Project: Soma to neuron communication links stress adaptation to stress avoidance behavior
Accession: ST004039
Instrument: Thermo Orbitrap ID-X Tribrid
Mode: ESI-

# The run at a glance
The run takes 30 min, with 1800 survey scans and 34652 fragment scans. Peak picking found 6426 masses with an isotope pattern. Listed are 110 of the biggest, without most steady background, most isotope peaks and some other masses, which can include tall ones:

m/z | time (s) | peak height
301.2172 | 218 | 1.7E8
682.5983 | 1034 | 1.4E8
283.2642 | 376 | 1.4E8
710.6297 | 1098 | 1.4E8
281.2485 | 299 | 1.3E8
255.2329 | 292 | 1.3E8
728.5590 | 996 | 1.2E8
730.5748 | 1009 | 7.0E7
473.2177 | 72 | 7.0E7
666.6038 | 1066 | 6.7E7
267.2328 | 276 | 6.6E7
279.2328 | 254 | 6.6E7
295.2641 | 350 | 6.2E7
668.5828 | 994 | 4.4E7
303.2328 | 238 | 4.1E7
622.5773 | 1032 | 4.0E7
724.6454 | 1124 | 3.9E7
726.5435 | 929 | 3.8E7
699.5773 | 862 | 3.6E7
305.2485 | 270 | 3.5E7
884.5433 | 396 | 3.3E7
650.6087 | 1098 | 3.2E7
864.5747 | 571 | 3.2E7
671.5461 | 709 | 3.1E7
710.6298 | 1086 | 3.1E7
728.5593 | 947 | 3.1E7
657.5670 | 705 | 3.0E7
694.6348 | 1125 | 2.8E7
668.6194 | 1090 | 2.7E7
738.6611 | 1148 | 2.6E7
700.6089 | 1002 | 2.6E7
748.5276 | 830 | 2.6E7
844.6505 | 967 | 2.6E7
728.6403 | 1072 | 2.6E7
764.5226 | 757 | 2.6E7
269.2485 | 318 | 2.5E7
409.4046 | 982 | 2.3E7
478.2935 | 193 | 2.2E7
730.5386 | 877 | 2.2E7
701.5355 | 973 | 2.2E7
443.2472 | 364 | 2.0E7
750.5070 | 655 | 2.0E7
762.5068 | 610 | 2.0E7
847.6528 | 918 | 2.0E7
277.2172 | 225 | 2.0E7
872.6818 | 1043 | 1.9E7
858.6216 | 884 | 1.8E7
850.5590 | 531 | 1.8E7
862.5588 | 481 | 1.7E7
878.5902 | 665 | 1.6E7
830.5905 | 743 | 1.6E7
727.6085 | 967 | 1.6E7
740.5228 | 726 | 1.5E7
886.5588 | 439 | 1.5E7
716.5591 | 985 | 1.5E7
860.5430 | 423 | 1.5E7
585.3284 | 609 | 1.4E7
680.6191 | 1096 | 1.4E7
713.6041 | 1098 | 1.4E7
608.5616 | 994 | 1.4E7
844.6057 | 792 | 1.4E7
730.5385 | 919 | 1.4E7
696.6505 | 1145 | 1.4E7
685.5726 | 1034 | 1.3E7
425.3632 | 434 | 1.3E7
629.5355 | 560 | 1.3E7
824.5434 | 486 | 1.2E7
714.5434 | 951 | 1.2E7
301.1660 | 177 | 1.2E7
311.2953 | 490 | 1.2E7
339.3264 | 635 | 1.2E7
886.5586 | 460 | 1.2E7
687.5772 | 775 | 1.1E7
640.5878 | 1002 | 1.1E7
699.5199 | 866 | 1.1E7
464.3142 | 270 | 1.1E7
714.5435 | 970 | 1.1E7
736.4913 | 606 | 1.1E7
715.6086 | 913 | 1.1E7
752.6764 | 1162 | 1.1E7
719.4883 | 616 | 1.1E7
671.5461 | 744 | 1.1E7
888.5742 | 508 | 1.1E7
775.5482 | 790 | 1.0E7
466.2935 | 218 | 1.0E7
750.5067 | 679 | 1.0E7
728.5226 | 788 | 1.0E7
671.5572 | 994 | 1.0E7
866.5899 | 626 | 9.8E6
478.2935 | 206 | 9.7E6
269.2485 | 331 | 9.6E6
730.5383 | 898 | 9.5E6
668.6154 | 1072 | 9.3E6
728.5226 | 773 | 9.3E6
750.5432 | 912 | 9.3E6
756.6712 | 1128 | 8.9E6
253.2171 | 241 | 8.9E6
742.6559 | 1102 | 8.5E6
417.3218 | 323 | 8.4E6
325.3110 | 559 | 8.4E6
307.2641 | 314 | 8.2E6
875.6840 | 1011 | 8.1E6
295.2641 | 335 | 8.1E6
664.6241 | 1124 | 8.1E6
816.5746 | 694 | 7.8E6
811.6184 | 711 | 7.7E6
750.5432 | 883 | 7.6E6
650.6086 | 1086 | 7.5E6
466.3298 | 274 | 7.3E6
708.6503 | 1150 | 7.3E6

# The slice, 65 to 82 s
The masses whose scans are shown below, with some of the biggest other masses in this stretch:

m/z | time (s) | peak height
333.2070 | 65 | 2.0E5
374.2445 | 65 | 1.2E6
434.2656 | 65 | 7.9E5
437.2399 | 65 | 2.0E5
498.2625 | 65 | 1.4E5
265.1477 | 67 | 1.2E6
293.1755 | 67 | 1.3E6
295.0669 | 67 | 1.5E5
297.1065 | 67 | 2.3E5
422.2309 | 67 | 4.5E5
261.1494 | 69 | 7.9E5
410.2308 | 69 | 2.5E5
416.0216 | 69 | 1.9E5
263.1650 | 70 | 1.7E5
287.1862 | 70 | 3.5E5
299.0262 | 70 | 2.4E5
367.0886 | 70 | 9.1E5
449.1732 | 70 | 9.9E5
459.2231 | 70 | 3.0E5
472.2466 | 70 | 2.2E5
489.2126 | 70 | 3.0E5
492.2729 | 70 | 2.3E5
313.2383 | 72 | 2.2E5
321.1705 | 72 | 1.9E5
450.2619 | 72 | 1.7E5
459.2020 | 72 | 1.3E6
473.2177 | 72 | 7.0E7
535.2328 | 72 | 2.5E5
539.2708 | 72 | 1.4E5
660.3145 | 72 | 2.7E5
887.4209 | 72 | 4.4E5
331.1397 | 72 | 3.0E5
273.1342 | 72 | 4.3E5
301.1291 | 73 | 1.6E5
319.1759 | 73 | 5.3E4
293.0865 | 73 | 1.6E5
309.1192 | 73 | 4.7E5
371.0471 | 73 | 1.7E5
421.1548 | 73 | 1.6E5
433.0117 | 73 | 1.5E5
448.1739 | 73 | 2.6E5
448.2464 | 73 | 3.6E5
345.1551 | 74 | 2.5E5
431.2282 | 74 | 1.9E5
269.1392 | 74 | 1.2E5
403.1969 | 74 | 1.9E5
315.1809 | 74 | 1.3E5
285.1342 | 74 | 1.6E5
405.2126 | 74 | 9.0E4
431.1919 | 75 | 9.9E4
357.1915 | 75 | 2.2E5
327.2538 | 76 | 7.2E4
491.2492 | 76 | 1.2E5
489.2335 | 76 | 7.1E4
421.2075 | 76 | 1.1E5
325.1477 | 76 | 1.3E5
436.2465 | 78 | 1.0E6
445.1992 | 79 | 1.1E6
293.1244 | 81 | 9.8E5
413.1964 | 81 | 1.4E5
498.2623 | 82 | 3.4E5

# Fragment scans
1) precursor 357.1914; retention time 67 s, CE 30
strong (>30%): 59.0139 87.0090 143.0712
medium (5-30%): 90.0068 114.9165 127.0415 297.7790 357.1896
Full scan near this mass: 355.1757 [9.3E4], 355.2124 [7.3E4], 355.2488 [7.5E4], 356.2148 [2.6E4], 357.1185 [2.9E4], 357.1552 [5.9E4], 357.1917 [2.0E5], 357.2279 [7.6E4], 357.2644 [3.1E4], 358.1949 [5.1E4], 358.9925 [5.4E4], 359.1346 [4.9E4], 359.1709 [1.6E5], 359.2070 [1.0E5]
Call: Composition C18H29O7-; not identified further. Confidence 0.99.
Peak formulas, by exact mass:
- m/z 357.1896 C18H29O7- (precursor)
- m/z 143.0712 C7H11O3-
- m/z 87.0090 C3H3O3-
- m/z 59.0139 C2H3O2-

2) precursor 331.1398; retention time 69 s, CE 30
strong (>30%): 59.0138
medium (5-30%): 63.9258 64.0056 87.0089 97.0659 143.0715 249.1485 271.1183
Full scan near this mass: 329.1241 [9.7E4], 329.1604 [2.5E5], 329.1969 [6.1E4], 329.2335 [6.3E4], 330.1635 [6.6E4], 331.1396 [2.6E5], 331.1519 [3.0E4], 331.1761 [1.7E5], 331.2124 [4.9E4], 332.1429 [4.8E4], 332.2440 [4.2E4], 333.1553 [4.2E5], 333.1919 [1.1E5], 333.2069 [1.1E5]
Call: Composition C15H23O8-; not identified further. Confidence 0.99.
Peak formulas, by exact mass:
- m/z 271.1183 C13H19O6- (C2H4O2 lost)
- m/z 143.0715 C7H11O3-
- m/z 97.0659 C6H9O-
- m/z 87.0089 C3H3O3-
- m/z 59.0138 C2H3O2-

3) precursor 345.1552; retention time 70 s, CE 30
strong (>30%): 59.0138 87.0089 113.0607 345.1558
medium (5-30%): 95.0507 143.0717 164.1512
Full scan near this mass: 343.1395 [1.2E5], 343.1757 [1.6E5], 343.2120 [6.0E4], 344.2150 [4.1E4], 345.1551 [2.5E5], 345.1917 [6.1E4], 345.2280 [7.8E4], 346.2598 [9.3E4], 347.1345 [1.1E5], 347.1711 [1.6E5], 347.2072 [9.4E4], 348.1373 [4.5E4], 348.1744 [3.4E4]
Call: Composition C16H25O8-; not identified further. Confidence 0.97.
Peak formulas, by exact mass:
- m/z 345.1558 C16H25O8- (precursor)
- m/z 143.0717 C7H11O3-
- m/z 113.0607 C6H9O2-
- m/z 95.0507 C6H7O-
- m/z 87.0089 C3H3O3-
- m/z 59.0138 C2H3O2-

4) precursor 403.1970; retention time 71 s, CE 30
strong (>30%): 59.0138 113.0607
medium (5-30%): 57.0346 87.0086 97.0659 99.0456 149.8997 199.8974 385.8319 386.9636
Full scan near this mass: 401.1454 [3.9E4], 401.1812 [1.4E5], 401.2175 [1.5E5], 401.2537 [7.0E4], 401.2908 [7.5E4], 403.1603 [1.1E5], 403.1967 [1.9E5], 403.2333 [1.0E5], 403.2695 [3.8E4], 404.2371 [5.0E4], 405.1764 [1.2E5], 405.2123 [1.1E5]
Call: Composition C19H31O9-; not identified further. Confidence 1.00.
Peak formulas, by exact mass:
- m/z 113.0607 C6H9O2-
- m/z 99.0456 C5H7O2-
- m/z 97.0659 C6H9O-
- m/z 87.0086 C3H3O3-
- m/z 59.0138 C2H3O2-
- m/z 57.0346 C3H5O-

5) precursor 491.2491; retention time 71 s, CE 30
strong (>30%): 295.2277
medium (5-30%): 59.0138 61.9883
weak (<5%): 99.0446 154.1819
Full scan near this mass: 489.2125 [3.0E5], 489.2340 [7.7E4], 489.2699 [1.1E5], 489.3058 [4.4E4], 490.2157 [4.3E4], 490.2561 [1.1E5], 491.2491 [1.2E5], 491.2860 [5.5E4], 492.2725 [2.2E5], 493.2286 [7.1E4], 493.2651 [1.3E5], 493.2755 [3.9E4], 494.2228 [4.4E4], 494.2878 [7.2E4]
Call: Composition C23H39O11-; not identified further. This ion alone may not settle the call. Confidence 0.90.
Peak formulas, by exact mass:
- m/z 295.2277 C18H31O3-
- m/z 99.0446 C5H7O2-
- m/z 59.0138 C2H3O2-

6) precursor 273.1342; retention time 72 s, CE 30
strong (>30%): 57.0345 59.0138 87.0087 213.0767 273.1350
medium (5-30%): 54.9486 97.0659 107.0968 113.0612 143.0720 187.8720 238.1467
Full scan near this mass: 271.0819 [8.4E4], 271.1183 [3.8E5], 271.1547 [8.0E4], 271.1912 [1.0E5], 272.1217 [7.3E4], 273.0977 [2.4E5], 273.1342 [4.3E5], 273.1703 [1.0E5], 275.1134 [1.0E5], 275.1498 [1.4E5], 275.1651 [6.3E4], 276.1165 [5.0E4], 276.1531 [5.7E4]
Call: Composition C13H21O6-; not identified further. Confidence 1.00.
Peak formulas, by exact mass:
- m/z 273.1350 C13H21O6- (precursor)
- m/z 213.0767 C10H13O5- (C3H8O lost)
- m/z 143.0720 C7H11O3-
- m/z 113.0612 C6H9O2-
- m/z 97.0659 C6H9O-
- m/z 87.0087 C3H3O3-
- m/z 59.0138 C2H3O2-
- m/z 57.0345 C3H5O-

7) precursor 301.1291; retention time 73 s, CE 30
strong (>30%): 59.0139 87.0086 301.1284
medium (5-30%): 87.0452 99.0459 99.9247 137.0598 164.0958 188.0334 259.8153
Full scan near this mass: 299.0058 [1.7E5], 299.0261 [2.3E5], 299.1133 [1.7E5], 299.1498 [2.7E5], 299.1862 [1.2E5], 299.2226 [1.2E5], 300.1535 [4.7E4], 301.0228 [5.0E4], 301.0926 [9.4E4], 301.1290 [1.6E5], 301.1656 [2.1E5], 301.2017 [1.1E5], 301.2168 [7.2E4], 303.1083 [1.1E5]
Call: Composition C14H21O7-; not identified further. Confidence 0.99.
Peak formulas, by exact mass:
- m/z 301.1284 C14H21O7- (precursor)
- m/z 188.0334 C7H8O6-•
- m/z 137.0598 C8H9O2-
- m/z 99.0459 C5H7O2-
- m/z 87.0452 C4H7O2-
- m/z 87.0086 C3H3O3-
- m/z 59.0139 C2H3O2-

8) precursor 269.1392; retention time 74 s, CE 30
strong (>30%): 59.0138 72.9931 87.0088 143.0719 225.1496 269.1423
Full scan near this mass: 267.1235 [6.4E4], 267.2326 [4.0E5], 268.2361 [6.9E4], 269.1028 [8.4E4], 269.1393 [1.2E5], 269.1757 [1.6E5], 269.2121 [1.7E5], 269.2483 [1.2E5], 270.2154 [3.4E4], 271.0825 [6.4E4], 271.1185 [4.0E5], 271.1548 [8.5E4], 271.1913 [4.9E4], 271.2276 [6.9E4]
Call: Composition C14H21O5-; not identified further. Confidence 0.96.
Peak formulas, by exact mass:
- m/z 269.1423 C14H21O5- (precursor)
- m/z 225.1496 C13H21O3- (CO2 lost)
- m/z 143.0719 C7H11O3-
- m/z 87.0088 C3H3O3-
- m/z 72.9931 C2HO3-
- m/z 59.0138 C2H3O2-

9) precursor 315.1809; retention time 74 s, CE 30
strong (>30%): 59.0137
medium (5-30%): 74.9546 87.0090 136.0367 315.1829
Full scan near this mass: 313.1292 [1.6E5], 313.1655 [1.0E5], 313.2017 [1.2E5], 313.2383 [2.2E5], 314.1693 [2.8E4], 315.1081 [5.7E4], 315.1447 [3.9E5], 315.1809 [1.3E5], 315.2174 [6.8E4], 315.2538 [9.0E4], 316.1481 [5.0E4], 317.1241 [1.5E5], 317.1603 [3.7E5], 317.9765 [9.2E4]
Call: Composition C16H27O6-; not identified further. Confidence 0.99.
Peak formulas, by exact mass:
- m/z 315.1829 C16H27O6- (precursor)
- m/z 87.0090 C3H3O3-
- m/z 59.0137 C2H3O2-

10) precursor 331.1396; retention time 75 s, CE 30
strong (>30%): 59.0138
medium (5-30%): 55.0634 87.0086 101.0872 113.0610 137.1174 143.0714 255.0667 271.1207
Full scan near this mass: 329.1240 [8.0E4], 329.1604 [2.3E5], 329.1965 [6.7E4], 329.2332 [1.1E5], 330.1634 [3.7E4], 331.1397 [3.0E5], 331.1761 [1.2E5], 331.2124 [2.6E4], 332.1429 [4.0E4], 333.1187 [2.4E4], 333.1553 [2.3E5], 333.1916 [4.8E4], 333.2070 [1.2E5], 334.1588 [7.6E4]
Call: Composition C15H23O8-; not identified further. Confidence 0.99.
Peak formulas, by exact mass:
- m/z 143.0714 C7H11O3-
- m/z 113.0610 C6H9O2-
- m/z 87.0086 C3H3O3-
- m/z 59.0138 C2H3O2-

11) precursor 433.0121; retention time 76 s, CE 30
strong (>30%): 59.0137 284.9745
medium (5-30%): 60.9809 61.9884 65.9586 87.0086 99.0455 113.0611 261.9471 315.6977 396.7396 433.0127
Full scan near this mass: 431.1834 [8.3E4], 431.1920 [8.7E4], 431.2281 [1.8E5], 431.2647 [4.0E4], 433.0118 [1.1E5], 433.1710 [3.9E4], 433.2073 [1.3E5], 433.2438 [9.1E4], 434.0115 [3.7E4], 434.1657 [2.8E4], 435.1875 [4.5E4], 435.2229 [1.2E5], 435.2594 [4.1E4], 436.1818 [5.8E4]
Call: Formula: undetermined. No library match. The spectrum may be mixed.

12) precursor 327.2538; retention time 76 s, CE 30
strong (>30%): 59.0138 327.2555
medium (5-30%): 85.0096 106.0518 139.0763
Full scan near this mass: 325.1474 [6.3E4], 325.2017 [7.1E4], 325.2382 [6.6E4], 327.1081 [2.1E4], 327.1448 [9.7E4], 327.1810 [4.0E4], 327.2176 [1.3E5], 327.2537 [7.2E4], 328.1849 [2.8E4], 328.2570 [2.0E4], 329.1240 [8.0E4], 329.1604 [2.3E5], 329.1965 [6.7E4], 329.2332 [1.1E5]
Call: Composition C19H35O4-; not identified further. Confidence 0.92.
Peak formulas, by exact mass:
- m/z 327.2555 C19H35O4- (precursor)
- m/z 139.0763 C8H11O2-
- m/z 59.0138 C2H3O2-

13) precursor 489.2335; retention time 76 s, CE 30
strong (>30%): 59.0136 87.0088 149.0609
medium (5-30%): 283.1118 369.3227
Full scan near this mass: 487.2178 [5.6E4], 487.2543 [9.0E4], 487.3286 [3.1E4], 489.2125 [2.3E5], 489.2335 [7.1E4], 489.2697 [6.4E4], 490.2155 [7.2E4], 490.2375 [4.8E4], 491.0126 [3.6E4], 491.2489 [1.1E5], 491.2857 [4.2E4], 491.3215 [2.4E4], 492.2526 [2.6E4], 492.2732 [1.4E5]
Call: Formula: undetermined. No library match. The spectrum may be mixed.

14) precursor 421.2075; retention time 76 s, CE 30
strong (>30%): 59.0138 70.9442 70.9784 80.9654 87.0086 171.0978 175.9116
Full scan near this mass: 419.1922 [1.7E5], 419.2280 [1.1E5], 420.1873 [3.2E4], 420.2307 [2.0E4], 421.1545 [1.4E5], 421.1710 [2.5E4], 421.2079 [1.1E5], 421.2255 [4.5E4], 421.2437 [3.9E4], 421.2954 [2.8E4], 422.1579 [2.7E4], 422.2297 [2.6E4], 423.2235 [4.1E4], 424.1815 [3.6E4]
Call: Ion formula probably C19H33O10-. This ion alone may not settle the call. Much of the strong signal is not assigned to this ion. The spectrum may be mixed.

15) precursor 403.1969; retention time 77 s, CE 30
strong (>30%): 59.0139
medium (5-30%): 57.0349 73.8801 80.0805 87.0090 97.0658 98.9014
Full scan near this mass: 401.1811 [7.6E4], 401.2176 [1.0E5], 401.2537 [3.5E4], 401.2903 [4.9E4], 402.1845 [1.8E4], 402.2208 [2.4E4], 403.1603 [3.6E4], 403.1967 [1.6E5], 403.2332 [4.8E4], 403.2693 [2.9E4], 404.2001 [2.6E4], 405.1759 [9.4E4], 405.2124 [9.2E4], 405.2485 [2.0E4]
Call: Composition C19H31O9-; not identified further. Confidence 1.00.
Peak formulas, by exact mass:
- m/z 97.0658 C6H9O-
- m/z 87.0090 C3H3O3-
- m/z 59.0139 C2H3O2-
- m/z 57.0349 C3H5O-

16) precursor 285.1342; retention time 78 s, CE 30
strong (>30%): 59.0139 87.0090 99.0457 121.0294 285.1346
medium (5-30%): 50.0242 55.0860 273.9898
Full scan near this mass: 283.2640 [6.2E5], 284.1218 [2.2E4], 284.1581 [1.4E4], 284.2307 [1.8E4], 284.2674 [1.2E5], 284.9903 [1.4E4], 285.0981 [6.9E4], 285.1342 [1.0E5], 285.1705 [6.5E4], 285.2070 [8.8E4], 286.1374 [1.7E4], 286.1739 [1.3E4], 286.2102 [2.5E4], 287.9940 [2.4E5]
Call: Composition C14H21O6-; not identified further. Confidence 0.98.
Peak formulas, by exact mass:
- m/z 285.1346 C14H21O6- (precursor)
- m/z 121.0294 C7H5O2-
- m/z 99.0457 C5H7O2-
- m/z 87.0090 C3H3O3-
- m/z 59.0139 C2H3O2-

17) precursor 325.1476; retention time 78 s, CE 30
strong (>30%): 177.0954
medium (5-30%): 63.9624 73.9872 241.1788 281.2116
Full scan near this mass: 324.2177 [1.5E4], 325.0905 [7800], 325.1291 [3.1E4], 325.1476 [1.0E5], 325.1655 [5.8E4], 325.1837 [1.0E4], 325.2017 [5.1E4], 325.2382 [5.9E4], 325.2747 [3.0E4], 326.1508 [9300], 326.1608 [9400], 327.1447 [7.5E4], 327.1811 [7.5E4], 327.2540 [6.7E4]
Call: Tentative formulas, best first: C17H25O4S-, score 0.09. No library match. The spectrum may be mixed.

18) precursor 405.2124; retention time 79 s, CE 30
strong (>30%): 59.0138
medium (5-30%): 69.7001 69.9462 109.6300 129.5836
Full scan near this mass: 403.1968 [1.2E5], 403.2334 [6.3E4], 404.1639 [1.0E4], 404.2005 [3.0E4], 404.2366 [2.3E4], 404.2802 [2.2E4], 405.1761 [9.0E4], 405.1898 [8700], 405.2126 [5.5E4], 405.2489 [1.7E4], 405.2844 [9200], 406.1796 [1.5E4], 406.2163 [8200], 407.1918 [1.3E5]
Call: Ion formula probably C19H33O9-. This scan alone may not settle the call. Confidence 0.84. The spectrum may be mixed.
Peak formulas, by exact mass:
- m/z 59.0138 C2H3O2-

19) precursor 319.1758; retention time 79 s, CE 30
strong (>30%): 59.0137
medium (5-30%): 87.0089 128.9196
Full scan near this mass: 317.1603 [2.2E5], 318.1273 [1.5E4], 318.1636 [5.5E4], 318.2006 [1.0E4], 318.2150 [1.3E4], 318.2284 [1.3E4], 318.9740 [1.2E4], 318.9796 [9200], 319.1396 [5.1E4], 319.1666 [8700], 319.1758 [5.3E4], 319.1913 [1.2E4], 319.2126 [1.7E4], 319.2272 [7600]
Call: Composition C15H27O7-; not identified further. Confidence 0.94.
Peak formulas, by exact mass:
- m/z 87.0089 C3H3O3-
- m/z 59.0137 C2H3O2-

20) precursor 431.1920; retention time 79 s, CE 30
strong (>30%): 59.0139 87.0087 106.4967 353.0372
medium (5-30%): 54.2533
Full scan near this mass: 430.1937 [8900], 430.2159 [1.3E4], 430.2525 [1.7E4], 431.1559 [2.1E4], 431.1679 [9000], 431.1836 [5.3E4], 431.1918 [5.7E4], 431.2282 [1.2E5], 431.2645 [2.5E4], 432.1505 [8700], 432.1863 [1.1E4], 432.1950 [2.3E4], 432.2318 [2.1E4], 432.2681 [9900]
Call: Composition C20H31O10-; not identified further. This scan alone may not settle the call. Confidence 0.93. The spectrum may be mixed.
Peak formulas, by exact mass:
- m/z 87.0087 C3H3O3-
- m/z 59.0139 C2H3O2-

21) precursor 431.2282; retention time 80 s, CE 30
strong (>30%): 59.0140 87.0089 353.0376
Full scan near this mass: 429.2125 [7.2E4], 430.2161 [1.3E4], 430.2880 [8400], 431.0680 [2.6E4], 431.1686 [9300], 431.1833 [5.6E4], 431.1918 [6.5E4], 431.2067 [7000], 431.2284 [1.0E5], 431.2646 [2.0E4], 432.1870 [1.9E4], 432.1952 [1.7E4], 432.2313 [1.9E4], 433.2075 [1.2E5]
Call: Ion formula probably C21H35O9-. This scan alone may not settle the call. Confidence 0.84. The spectrum may be mixed.
Peak formulas, by exact mass:
- m/z 87.0089 C3H3O3-
- m/z 59.0140 C2H3O2-

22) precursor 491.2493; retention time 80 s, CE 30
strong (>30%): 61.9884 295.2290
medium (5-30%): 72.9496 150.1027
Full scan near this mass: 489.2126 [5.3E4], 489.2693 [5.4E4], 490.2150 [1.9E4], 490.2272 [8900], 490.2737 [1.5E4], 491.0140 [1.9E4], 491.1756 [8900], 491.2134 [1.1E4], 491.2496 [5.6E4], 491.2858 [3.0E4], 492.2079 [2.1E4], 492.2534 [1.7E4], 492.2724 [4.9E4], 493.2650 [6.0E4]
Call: Ion formula probably C23H39O11-. This ion alone may not settle the call. Much of the strong signal is not assigned to this ion. The spectrum may be mixed.

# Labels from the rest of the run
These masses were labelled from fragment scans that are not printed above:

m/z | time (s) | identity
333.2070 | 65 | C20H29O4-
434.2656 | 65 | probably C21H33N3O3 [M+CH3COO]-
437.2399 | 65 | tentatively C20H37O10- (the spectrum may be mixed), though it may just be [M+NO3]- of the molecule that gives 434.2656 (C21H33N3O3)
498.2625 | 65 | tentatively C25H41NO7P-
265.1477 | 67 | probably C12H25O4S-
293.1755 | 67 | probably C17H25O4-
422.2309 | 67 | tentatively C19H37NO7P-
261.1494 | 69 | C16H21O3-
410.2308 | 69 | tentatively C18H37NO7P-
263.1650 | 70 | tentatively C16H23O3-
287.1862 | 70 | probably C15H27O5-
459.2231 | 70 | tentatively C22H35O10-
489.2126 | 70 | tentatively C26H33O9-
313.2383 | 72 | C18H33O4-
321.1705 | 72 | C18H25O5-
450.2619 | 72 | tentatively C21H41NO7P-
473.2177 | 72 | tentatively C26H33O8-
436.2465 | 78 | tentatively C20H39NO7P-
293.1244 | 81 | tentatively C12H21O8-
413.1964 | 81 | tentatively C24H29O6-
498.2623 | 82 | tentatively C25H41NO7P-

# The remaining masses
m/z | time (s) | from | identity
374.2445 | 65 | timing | probably [M-H]- of the molecule that gives 434.2656 (C21H33N3O3)
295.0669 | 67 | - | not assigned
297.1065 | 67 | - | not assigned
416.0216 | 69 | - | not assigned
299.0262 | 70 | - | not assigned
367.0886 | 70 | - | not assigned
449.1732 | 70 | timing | probably [M+Cl]- of the molecule that gives 473.2177 (tentatively C24H30O6)
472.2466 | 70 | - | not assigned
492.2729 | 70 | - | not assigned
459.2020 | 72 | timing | probably [M+HCOO]- of the molecule that gives 473.2177 (tentatively C24H30O6)
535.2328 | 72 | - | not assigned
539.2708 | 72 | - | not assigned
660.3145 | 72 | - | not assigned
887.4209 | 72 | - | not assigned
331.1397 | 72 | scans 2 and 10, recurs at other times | C15H23O8- (perhaps background, or a peak's tail)
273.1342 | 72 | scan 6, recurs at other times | C13H21O6- (perhaps background, or a peak's tail)
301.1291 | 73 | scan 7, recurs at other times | C14H21O7- (perhaps background, or a peak's tail)
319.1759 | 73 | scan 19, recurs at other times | C15H27O7- (perhaps background, or a peak's tail)
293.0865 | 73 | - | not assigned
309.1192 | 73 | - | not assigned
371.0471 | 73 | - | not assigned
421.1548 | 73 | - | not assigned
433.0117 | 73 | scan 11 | not assigned
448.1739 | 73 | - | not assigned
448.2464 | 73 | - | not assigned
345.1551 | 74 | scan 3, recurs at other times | C16H25O8- (perhaps background, or a peak's tail)
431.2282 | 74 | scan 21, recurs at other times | tentatively C21H35O9- (the spectrum may be mixed) (perhaps background, or a peak's tail)
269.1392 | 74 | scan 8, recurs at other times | C14H21O5- (perhaps background, or a peak's tail)
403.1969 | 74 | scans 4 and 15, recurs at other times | C19H31O9- (perhaps background, or a peak's tail)
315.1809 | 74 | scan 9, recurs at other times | C16H27O6- (perhaps background, or a peak's tail)
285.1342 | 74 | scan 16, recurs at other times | C14H21O6- (perhaps background, or a peak's tail)
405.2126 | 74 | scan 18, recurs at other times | tentatively C19H33O9- (the spectrum may be mixed) (perhaps background, or a peak's tail)
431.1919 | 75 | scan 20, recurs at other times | probably C20H31O10- (the spectrum may be mixed) (perhaps background, or a peak's tail)
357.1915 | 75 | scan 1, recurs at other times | C18H29O7- (perhaps background, or a peak's tail)
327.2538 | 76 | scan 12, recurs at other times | C19H35O4- (perhaps background, or a peak's tail)
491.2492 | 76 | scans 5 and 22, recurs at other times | probably C23H39O11- (perhaps background, or a peak's tail)
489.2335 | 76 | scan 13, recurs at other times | not assigned (perhaps background, or a peak's tail)
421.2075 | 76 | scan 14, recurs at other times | tentatively C19H33O10- (the spectrum may be mixed) (perhaps background, or a peak's tail)
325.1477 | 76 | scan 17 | not assigned
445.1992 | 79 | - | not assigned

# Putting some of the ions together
- At 65 s, 2 masses probably come from one molecule, C21H33N3O3: 434.2656 [M+CH3COO]- and 374.2445 [M-H]-.
- At 72 s, 3 masses probably come from one molecule, C24H30O6: 473.2177 [M+CH3COO]-, 459.2020 [M+HCOO]- and 449.1732 [M+Cl]-.